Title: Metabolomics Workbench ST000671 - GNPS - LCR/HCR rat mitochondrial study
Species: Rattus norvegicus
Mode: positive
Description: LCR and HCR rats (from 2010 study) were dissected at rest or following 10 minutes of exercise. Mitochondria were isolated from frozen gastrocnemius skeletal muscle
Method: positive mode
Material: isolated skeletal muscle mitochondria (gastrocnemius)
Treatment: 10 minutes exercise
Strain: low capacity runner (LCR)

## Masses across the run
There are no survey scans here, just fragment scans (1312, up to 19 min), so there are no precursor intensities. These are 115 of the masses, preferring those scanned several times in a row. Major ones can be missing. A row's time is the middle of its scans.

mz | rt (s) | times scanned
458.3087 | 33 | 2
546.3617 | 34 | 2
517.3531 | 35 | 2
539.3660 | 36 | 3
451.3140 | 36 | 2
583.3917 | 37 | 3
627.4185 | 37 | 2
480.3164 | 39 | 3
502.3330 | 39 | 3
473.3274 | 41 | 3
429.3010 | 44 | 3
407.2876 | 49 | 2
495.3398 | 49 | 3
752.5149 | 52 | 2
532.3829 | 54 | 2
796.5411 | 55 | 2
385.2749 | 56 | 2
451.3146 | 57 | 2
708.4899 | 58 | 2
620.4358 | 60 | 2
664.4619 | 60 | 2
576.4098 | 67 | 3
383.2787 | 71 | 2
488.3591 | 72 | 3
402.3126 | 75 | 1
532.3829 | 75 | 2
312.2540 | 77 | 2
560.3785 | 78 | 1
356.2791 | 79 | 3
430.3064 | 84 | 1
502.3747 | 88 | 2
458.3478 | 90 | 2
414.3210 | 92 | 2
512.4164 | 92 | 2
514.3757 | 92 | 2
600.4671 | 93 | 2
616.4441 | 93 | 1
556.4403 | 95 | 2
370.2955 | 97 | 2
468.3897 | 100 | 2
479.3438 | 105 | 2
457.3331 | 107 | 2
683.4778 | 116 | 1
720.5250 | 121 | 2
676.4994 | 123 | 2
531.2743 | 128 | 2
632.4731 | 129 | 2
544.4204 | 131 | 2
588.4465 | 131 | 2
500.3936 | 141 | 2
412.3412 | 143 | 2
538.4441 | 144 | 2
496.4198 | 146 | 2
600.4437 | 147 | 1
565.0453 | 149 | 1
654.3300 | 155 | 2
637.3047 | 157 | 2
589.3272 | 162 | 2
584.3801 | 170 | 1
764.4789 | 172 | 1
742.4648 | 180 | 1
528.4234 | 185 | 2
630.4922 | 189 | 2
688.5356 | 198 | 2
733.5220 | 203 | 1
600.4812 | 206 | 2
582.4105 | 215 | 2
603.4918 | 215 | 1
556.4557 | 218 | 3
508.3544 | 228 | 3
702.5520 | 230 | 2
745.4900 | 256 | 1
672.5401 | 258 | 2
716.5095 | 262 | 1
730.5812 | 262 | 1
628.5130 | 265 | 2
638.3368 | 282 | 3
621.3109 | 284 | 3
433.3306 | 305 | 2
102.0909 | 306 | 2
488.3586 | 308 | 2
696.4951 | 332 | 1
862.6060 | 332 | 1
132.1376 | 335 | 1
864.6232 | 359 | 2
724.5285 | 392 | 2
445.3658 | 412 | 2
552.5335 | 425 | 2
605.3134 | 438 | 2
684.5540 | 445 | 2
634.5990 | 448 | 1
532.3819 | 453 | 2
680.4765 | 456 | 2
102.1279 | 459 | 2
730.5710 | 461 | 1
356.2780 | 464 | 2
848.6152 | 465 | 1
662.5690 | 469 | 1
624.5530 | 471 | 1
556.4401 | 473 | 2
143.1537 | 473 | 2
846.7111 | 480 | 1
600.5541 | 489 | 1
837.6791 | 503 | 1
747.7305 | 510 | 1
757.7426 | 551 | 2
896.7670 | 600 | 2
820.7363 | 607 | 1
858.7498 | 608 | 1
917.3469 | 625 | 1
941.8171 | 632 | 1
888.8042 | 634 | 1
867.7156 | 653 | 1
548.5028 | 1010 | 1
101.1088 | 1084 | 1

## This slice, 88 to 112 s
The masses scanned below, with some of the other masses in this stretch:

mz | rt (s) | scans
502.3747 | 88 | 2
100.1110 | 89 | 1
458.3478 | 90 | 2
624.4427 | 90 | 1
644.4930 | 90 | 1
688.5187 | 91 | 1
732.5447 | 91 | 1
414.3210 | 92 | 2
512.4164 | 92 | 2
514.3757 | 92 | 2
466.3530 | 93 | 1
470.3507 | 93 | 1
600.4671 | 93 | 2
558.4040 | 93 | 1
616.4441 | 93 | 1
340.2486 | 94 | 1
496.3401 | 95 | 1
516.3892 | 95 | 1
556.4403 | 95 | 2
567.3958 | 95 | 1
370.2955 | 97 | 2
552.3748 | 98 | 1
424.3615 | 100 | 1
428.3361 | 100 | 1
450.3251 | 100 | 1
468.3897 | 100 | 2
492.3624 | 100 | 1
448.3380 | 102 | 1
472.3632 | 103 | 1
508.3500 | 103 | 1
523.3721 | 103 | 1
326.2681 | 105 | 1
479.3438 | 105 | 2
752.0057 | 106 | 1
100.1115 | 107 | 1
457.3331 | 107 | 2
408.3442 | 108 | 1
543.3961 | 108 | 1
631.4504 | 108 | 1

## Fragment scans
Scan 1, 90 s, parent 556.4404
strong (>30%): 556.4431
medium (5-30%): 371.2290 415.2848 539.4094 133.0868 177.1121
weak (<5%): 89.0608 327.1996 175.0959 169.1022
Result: Tentatively Octaethylene glycol monododecyl ether, CCCCCCCCCCCCOCCOCCOCCOCCOCCOCCOCCOCCO or a related isomer (C28H58O9, [M+NH4]+). Estimated probability 0.70. Likely class: Organooxygen compounds.
Annotated peaks:
- 89.0608 C4H9O2+
- 133.0868 C6H13O3+
- 169.1022 C13H13+
- 175.0959 C8H15O4+
- 177.1121 C8H17O4+
- 327.1996 C14H31O8+
- 371.2290 C16H35O9+
- 556.4431 C28H62NO9+ (precursor)

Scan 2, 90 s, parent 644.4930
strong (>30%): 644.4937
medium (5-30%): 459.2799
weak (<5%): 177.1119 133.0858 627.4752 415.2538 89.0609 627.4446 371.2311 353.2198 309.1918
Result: Tentatively CCCCCCCCCCCCOCCOCCOCCOCCOCCOCCOCCOCCOCCOCCO or a related isomer (C32H66O11, [M+NH4]+). Estimated probability 0.51. Likely class: Organooxygen compounds.
Annotated peaks:
- 89.0609 C4H9O2+
- 133.0858 C6H13O3+
- 177.1119 C8H17O4+
- 309.1918 C14H29O7+
- 415.2538 C18H39O10+
- 459.2799 C20H43O11+
- 644.4937 C32H70NO11+ (precursor)
Possible structures for C32H66O11 [M+NH4]+ (probability):
- CCCCCCCCCCCCOCCOCCOCCOCCOCCOCCOCCOCCOCCOCCO (35%)
- CCCCCCCCCCC(C)OCCOCCOCCOCCOCCOCCOCCOCCOCCOCCO (in silico) (3%)
- other (62%)

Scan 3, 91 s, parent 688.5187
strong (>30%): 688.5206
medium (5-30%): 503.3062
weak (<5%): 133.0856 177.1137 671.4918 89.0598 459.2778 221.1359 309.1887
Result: C34H74NO12+; most likely C34H70O12 as [M+NH4]+. No structure assigned. Estimated probability 0.97.
Annotated peaks:
- 89.0598 C4H9O2+
- 133.0856 C6H13O3+
- 177.1137 C11H15NO+•
- 459.2778 C20H43O11+
- 503.3062 C22H47O12+
- 671.4918 C34H71O12+ (loss of NH3)
- 688.5206 C34H74NO12+ (precursor)
Possible structures for C34H70O12 [M+NH4]+ (probability):
- CCCCCCCCCCCCOCCOCCOCCOCCOCCOCCOCCOCCOCCOCCOCCO (29%)
- other (71%)

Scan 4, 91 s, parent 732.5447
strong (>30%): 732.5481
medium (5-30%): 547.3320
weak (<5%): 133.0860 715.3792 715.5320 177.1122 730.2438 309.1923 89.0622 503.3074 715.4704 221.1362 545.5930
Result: C36H78NO13+; most likely C36H74O13 as [M+NH4]+. No structure assigned. Estimated probability 0.84. Likely class: Organooxygen compounds.
Annotated peaks:
- 133.0860 C6H13O3+
- 177.1122 C8H17O4+
- 309.1923 C14H29O7+
- 503.3074 C22H47O12+
- 547.3320 C24H51O13+
- 732.5481 C36H78NO13+ (precursor)
Possible structures for C36H74O13 [M+NH4]+ (probability):
- CCCCCCCCCCCCOCCOCCOCCOCCOCCOCCOCCOCCOCCOCCOCCOCCO (35%)
- CCCCCCCCCCC(C)OCCOCCOCCOCCOCCOCCOCCOCCOCCOCCOCCOCCO (in silico) (4%)
- other (61%)

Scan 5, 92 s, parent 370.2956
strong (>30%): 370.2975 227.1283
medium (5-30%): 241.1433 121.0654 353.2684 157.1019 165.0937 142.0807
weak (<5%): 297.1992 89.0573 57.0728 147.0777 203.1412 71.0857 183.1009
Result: C21H40NO4+; most likely C21H36O4 as [M+NH4]+. No structure assigned. Estimated probability 0.90.
Annotated peaks:
- 71.0857 C5H11+
- 121.0654 C8H9O+
- 157.1019 C12H13+
- 183.1009 C10H15O3+
- 227.1283 C12H19O4+
- 241.1433 C13H21O4+
- 353.2684 C21H37O4+ (loss of NH3)
- 370.2975 C21H40NO4+ (precursor)
Possible structures for C21H36O4 [M+NH4]+ (probability):
- CCCCCCC(C)(C)c1ccc(OCCOCCOCCO)cc1 (27%)
- COCCOCCOCCOc1ccc(C(C)(C)CC(C)(C)C)cc1 (3%)
- other (70%)

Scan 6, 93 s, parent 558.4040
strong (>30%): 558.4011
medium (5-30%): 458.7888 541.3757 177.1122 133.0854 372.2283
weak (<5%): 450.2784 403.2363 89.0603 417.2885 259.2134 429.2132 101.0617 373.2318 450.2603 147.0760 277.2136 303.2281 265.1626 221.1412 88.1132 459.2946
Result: Low-mass fragments fit 147.0760 C5H11N2O3+, 89.0603 C4H9O2+, 88.1132 C5H14N+.

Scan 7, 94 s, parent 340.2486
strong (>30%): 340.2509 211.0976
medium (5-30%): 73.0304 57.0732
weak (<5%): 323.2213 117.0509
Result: Ranked ion formulas (unconfirmed): C19H34NO4+ 0.79. If right, neutral C19H30O4, [M+NH4]+. If C19H34NO4+: assigned product ions: 323.2213 C19H31O4+, 211.0976 C11H15O4+.

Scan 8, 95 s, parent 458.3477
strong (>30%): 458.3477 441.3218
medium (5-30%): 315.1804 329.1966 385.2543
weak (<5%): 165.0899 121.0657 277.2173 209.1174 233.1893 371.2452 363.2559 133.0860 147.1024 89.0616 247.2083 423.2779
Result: [M+NH4]+ of C25H44O6; best candidate, uncertain: COCCOCCOCCOCCOCCOc1ccc(C(C)(C)CC(C)(C)C)cc1. Estimated probability 0.56. Likely class: Benzene and substituted derivatives.
Annotated peaks:
- 121.0657 C8H9O+
- 147.1024 C7H15O3+
- 165.0899 C10H13O2+
- 209.1174 C12H17O3+
- 233.1893 C16H25O+
- 315.1804 C16H27O6+
- 329.1966 C17H29O6+
- 363.2559 C22H35O4+
- 371.2452 C20H35O6+ (loss of C5H13N)
- 441.3218 C25H45O6+ (loss of NH3)
- 458.3477 C25H48NO6+ (precursor)
Possible structures for C25H44O6 [M+NH4]+ (probability):
- COCCOCCOCCOCCOCCOc1ccc(C(C)(C)CC(C)(C)C)cc1 (56%)
- CCCCCCC(C)(C)c1ccc(OCCOCCOCCOCCOCCO)cc1 (4%)
- CCC(C)(C)CC(C)(C)c1ccc(OCCOCCOCCOCCOCCO)cc1 (in silico) (3%)
- other (37%)

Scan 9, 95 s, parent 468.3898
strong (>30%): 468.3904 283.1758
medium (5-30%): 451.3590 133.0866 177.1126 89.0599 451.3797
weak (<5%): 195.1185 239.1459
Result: C24H54NO7+; most likely C24H50O7 as [M+NH4]+. No structure assigned. Estimated probability 0.98. Likely class: Organooxygen compounds.
Annotated peaks:
- 283.1758 C12H27O7+
- 468.3904 C24H54NO7+ (precursor)
Possible structures for C24H50O7 [M+NH4]+ (probability):
- Hexaethylene glycol monododecyl ether, CCCCCCCCCCCCOCCOCCOCCOCCOCCOCCO (45%)
- CCCCCCCCCCC(C)OCCOCCOCCOCCOCCOCCO (in silico) (4%)
- CCCCCCCC(CCCC)OCCOCCOCCOCCOCCOCCO (3%)
- other (48%)

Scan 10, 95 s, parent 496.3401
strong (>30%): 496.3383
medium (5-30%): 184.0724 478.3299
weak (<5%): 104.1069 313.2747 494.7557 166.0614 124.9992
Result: Level 3: LPC 16:0 | C24H50NO7P | [M+H]+.
Annotated peaks:
- 104.1069 C5H14NO+
- 124.9992 C2H6O4P+
- 184.0724 C5H15NO4P+
- 313.2747 C19H37O3+
- 478.3299 C24H49NO6P+ (loss of H2O)
- 496.3383 C24H51NO7P+ (precursor)

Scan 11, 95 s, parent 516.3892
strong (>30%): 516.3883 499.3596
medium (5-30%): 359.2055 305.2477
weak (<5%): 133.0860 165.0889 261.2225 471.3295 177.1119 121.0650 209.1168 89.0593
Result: C28H54NO7+; most likely C28H50O7 as [M+NH4]+. No structure assigned. Estimated probability 0.95. Likely class: Benzene and substituted derivatives.
Annotated peaks:
- 121.0650 C8H9O+
- 209.1168 C12H17O3+
- 261.2225 C18H29O+
- 359.2055 C18H31O7+
- 471.3295 C26H47O7+ (loss of C2H7N)
- 499.3596 C28H51O7+ (loss of NH3)
- 516.3883 C28H54NO7+ (precursor)
Possible structures for C28H50O7 [M+NH4]+ (probability):
- CCCCCCCCCCc1ccc(OCCOCCOCCOCCOCCOCCO)cc1 (8%)
- CCCCCCCC(C)(C)c1ccc(OCCOCCOCCOCCOCCOCCO)cc1 (in silico) (3%)
- other (89%)

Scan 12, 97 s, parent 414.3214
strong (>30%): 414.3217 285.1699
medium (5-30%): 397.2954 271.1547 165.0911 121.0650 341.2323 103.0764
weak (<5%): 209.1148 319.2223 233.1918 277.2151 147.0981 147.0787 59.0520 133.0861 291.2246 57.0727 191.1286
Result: C23H44NO5+; most likely C23H40O5 as [M+NH4]+. No structure assigned. Estimated probability 0.94. Likely class: Benzene and substituted derivatives.
Annotated peaks:
- 103.0764 C5H11O2+
- 121.0650 C8H9O+
- 165.0911 C10H13O2+
- 191.1286 C9H19O4+
- 271.1547 C14H23O5+
- 285.1699 C15H25O5+
- 341.2323 C19H33O5+ (loss of C4H11N)
- 397.2954 C23H41O5+ (loss of NH3)
- 414.3217 C23H44NO5+ (precursor)
Possible structures for C23H40O5 [M+NH4]+ (probability):
- COCCOCCOCCOCCOc1ccc(C(C)(C)CC(C)(C)C)cc1 (in silico) (19%)
- nonoxynol 4, CCCCCCCCCc1ccc(OCCOCCOCCOCCO)cc1 (4%)
- other (77%)

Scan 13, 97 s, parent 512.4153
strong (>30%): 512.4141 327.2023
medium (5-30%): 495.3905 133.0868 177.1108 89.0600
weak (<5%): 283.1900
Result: C26H58NO8+; most likely C26H54O8 as [M+NH4]+. No structure assigned. Estimated probability 0.97.
Annotated peaks:
- 89.0600 C4H9O2+
- 133.0868 C6H13O3+
- 327.2023 C14H31O8+
- 495.3905 C26H55O8+ (loss of NH3)
- 512.4141 C26H58NO8+ (precursor)
Possible structures for C26H54O8 [M+NH4]+ (probability):
- Dodecylheptaglycol, CCCCCCCCCCCCOCCOCCOCCOCCOCCOCCOCCO (17%)
- CCCCCCCCCCC(C)OCCOCCOCCOCCOCCOCCOCCO (in silico) (7%)
- CCCCCCCC(CCCC)OCCOCCOCCOCCOCCOCCOCCO (6%)
- other (70%)

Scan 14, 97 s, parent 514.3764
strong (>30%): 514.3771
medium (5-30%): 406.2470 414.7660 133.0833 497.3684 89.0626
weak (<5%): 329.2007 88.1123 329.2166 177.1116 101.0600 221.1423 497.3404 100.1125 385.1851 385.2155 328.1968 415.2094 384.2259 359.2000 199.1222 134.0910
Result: Low-mass fragments fit 100.1125 C6H14N+, 88.1123 C5H14N+.

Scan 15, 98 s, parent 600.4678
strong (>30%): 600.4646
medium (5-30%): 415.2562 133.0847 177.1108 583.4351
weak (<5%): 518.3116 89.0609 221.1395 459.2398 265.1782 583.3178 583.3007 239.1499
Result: Tentatively Polidocanol, CCCCCCCCCCCCOCCOCCOCCOCCOCCOCCOCCOCCOCCO or a related isomer (C30H62O10, [M+NH4]+). This scan alone may not settle the call. Estimated probability 0.55.
Annotated peaks:
- 89.0609 C4H9O2+
- 221.1395 C10H21O5+
- 239.1499 C10H23O6+
- 265.1782 C16H25O3+
- 415.2562 C18H39O10+
- 600.4646 C30H66NO10+ (precursor)

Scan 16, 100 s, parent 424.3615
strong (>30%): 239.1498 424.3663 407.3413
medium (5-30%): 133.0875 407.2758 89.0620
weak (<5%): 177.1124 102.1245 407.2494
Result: [M+NH4]+ of C22H46O6; probably Laureth-5, CCCCCCCCCCCCOCCOCCOCCOCCOCCO or a near isomer. Estimated probability 0.72. Likely class: Organooxygen compounds. This scan alone may not settle the call.
Annotated peaks:
- 239.1498 C10H23O6+
- 424.3663 C22H50NO6+ (precursor)

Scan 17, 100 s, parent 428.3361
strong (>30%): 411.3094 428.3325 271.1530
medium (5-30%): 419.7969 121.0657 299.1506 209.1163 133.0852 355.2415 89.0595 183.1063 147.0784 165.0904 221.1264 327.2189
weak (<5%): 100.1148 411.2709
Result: Precursor loses NH3 to 411.3094. Ranked ion formulas (unconfirmed): C24H46NO5+ 0.90. If right, neutral C24H42O5, [M+NH4]+. If C24H46NO5+: peaks explained: 411.3094 C24H43O5+, 327.2189 C18H31O5+, 271.1530 C14H23O5+, 209.1163 C12H17O3+, 165.0904 C10H13O2+, 121.0657 C8H9O+.

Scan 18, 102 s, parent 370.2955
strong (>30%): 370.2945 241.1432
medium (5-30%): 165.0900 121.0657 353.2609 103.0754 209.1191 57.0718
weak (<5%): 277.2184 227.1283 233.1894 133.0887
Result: Likely COCCOCCOCCOc1ccc(C(C)(C)CC(C)(C)C)cc1 (C21H36O4, [M+NH4]+). Estimated probability 0.74.
Annotated peaks:
- 103.0754 C5H11O2+
- 121.0657 C8H9O+
- 165.0900 C10H13O2+
- 227.1283 C12H19O4+
- 241.1432 C13H21O4+
- 277.2184 C18H29O2+
- 370.2945 C21H40NO4+ (precursor)
Possible structures for C21H36O4 [M+NH4]+ (probability):
- COCCOCCOCCOc1ccc(C(C)(C)CC(C)(C)C)cc1 (74%)
- other (26%)

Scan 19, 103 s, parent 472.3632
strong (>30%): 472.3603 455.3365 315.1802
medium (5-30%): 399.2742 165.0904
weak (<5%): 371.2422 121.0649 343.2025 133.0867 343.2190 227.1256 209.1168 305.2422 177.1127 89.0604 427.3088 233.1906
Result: C26H50NO6+; most likely C26H46O6 as [M+NH4]+. No structure assigned. Estimated probability 0.95. Likely class: Benzene and substituted derivatives.
Annotated peaks:
- 121.0649 C8H9O+
- 165.0904 C10H13O2+
- 209.1168 C12H17O3+
- 233.1906 C16H25O+
- 315.1802 C16H27O6+
- 371.2422 C20H35O6+
- 399.2742 C22H39O6+ (loss of C4H11N)
- 427.3088 C24H43O6+ (loss of C2H7N)
- 455.3365 C26H47O6+ (loss of NH3)
- 472.3603 C26H50NO6+ (precursor)

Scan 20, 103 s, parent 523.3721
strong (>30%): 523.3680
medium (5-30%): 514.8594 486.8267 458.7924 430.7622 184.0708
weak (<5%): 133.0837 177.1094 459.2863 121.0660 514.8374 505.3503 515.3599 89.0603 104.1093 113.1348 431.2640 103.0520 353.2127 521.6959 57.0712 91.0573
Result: Low-mass fragments fit 121.0660 C8H9O+, 89.0603 C4H9O2+.

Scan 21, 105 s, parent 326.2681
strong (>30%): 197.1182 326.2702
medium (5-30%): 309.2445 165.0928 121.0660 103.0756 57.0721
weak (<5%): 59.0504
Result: Ion formula C19H36NO3+; adduct and structure open. Estimated probability 0.99.
Annotated peaks:
- 59.0504 C3H7O+
- 103.0756 C5H11O2+
- 121.0660 C8H9O+
- 197.1182 C11H17O3+
- 309.2445 C19H33O3+ (loss of NH3)
- 326.2702 C19H36NO3+ (precursor)

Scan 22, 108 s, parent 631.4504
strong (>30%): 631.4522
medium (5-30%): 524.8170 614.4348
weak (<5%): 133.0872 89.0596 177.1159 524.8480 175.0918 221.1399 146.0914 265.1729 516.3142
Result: Low-mass fragments fit 146.0914 C5H12N3O2+, 89.0596 C4H9O2+.

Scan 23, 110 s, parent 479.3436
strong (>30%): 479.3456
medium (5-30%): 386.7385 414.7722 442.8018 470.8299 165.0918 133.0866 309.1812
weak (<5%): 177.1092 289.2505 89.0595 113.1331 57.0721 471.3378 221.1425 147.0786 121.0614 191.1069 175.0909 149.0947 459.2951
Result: Low-mass fragments fit 133.0866 C6H13O3+, 113.1331 C8H17+, 89.0595 C4H9O2+.

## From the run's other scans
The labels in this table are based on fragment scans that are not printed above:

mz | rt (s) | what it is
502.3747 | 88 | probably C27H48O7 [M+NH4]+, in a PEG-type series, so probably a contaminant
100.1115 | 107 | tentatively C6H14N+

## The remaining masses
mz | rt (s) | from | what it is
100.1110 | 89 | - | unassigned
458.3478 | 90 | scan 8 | tentatively COCCOCCOCCOCCOCCOc1ccc(C(C)(C)CC(C)(C)C)cc1, C25H44O6 [M+NH4]+, usually a lab contaminant
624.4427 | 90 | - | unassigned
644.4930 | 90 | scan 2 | tentatively CCCCCCCCCCCCOCCOCCOCCOCCOCCOCCOCCOCCOCCOCCO or an isomer, C32H66O11 [M+NH4]+, usually a lab contaminant
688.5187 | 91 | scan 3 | probably C34H70O12 [M+NH4]+, in a PEG-type series, so probably a contaminant
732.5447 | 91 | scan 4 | probably C36H74O13 [M+NH4]+, in a PEG-type series, so probably a contaminant
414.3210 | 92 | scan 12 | probably C23H40O5 [M+NH4]+, in a PEG-type series, so probably a contaminant
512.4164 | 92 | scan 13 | probably C26H54O8 [M+NH4]+, in a PEG-type series, so probably a contaminant
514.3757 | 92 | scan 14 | unassigned
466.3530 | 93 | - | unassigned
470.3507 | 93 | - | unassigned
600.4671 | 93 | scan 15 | tentatively Polidocanol or an isomer, C30H62O10 [M+NH4]+, usually a lab contaminant
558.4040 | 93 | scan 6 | unassigned
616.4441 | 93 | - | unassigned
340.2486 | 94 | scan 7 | unassigned
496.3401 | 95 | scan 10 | LPC 16:0, C24H50NO7P [M+H]+
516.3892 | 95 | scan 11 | probably C28H50O7 [M+NH4]+
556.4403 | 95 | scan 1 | tentatively Octaethylene glycol monododecyl ether or an isomer, C28H58O9 [M+NH4]+, usually a lab contaminant
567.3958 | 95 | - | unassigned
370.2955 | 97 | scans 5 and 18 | likely COCCOCCOCCOc1ccc(C(C)(C)CC(C)(C)C)cc1, C21H36O4 [M+NH4]+, usually a lab contaminant
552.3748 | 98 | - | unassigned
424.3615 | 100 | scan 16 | likely Laureth-5 or an isomer, C22H46O6 [M+NH4]+, usually a lab contaminant
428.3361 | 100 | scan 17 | unassigned
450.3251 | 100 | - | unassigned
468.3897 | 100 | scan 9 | probably C24H50O7 [M+NH4]+, in a PEG-type series, so probably a contaminant
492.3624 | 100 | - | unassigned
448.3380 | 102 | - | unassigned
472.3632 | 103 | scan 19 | probably C26H46O6 [M+NH4]+
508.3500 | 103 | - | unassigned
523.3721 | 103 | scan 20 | unassigned
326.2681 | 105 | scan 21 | C19H36NO3+, in a PEG-type series, so probably a contaminant
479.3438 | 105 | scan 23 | unassigned
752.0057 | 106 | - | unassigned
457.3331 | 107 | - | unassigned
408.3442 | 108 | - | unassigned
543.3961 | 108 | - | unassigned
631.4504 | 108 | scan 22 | unassigned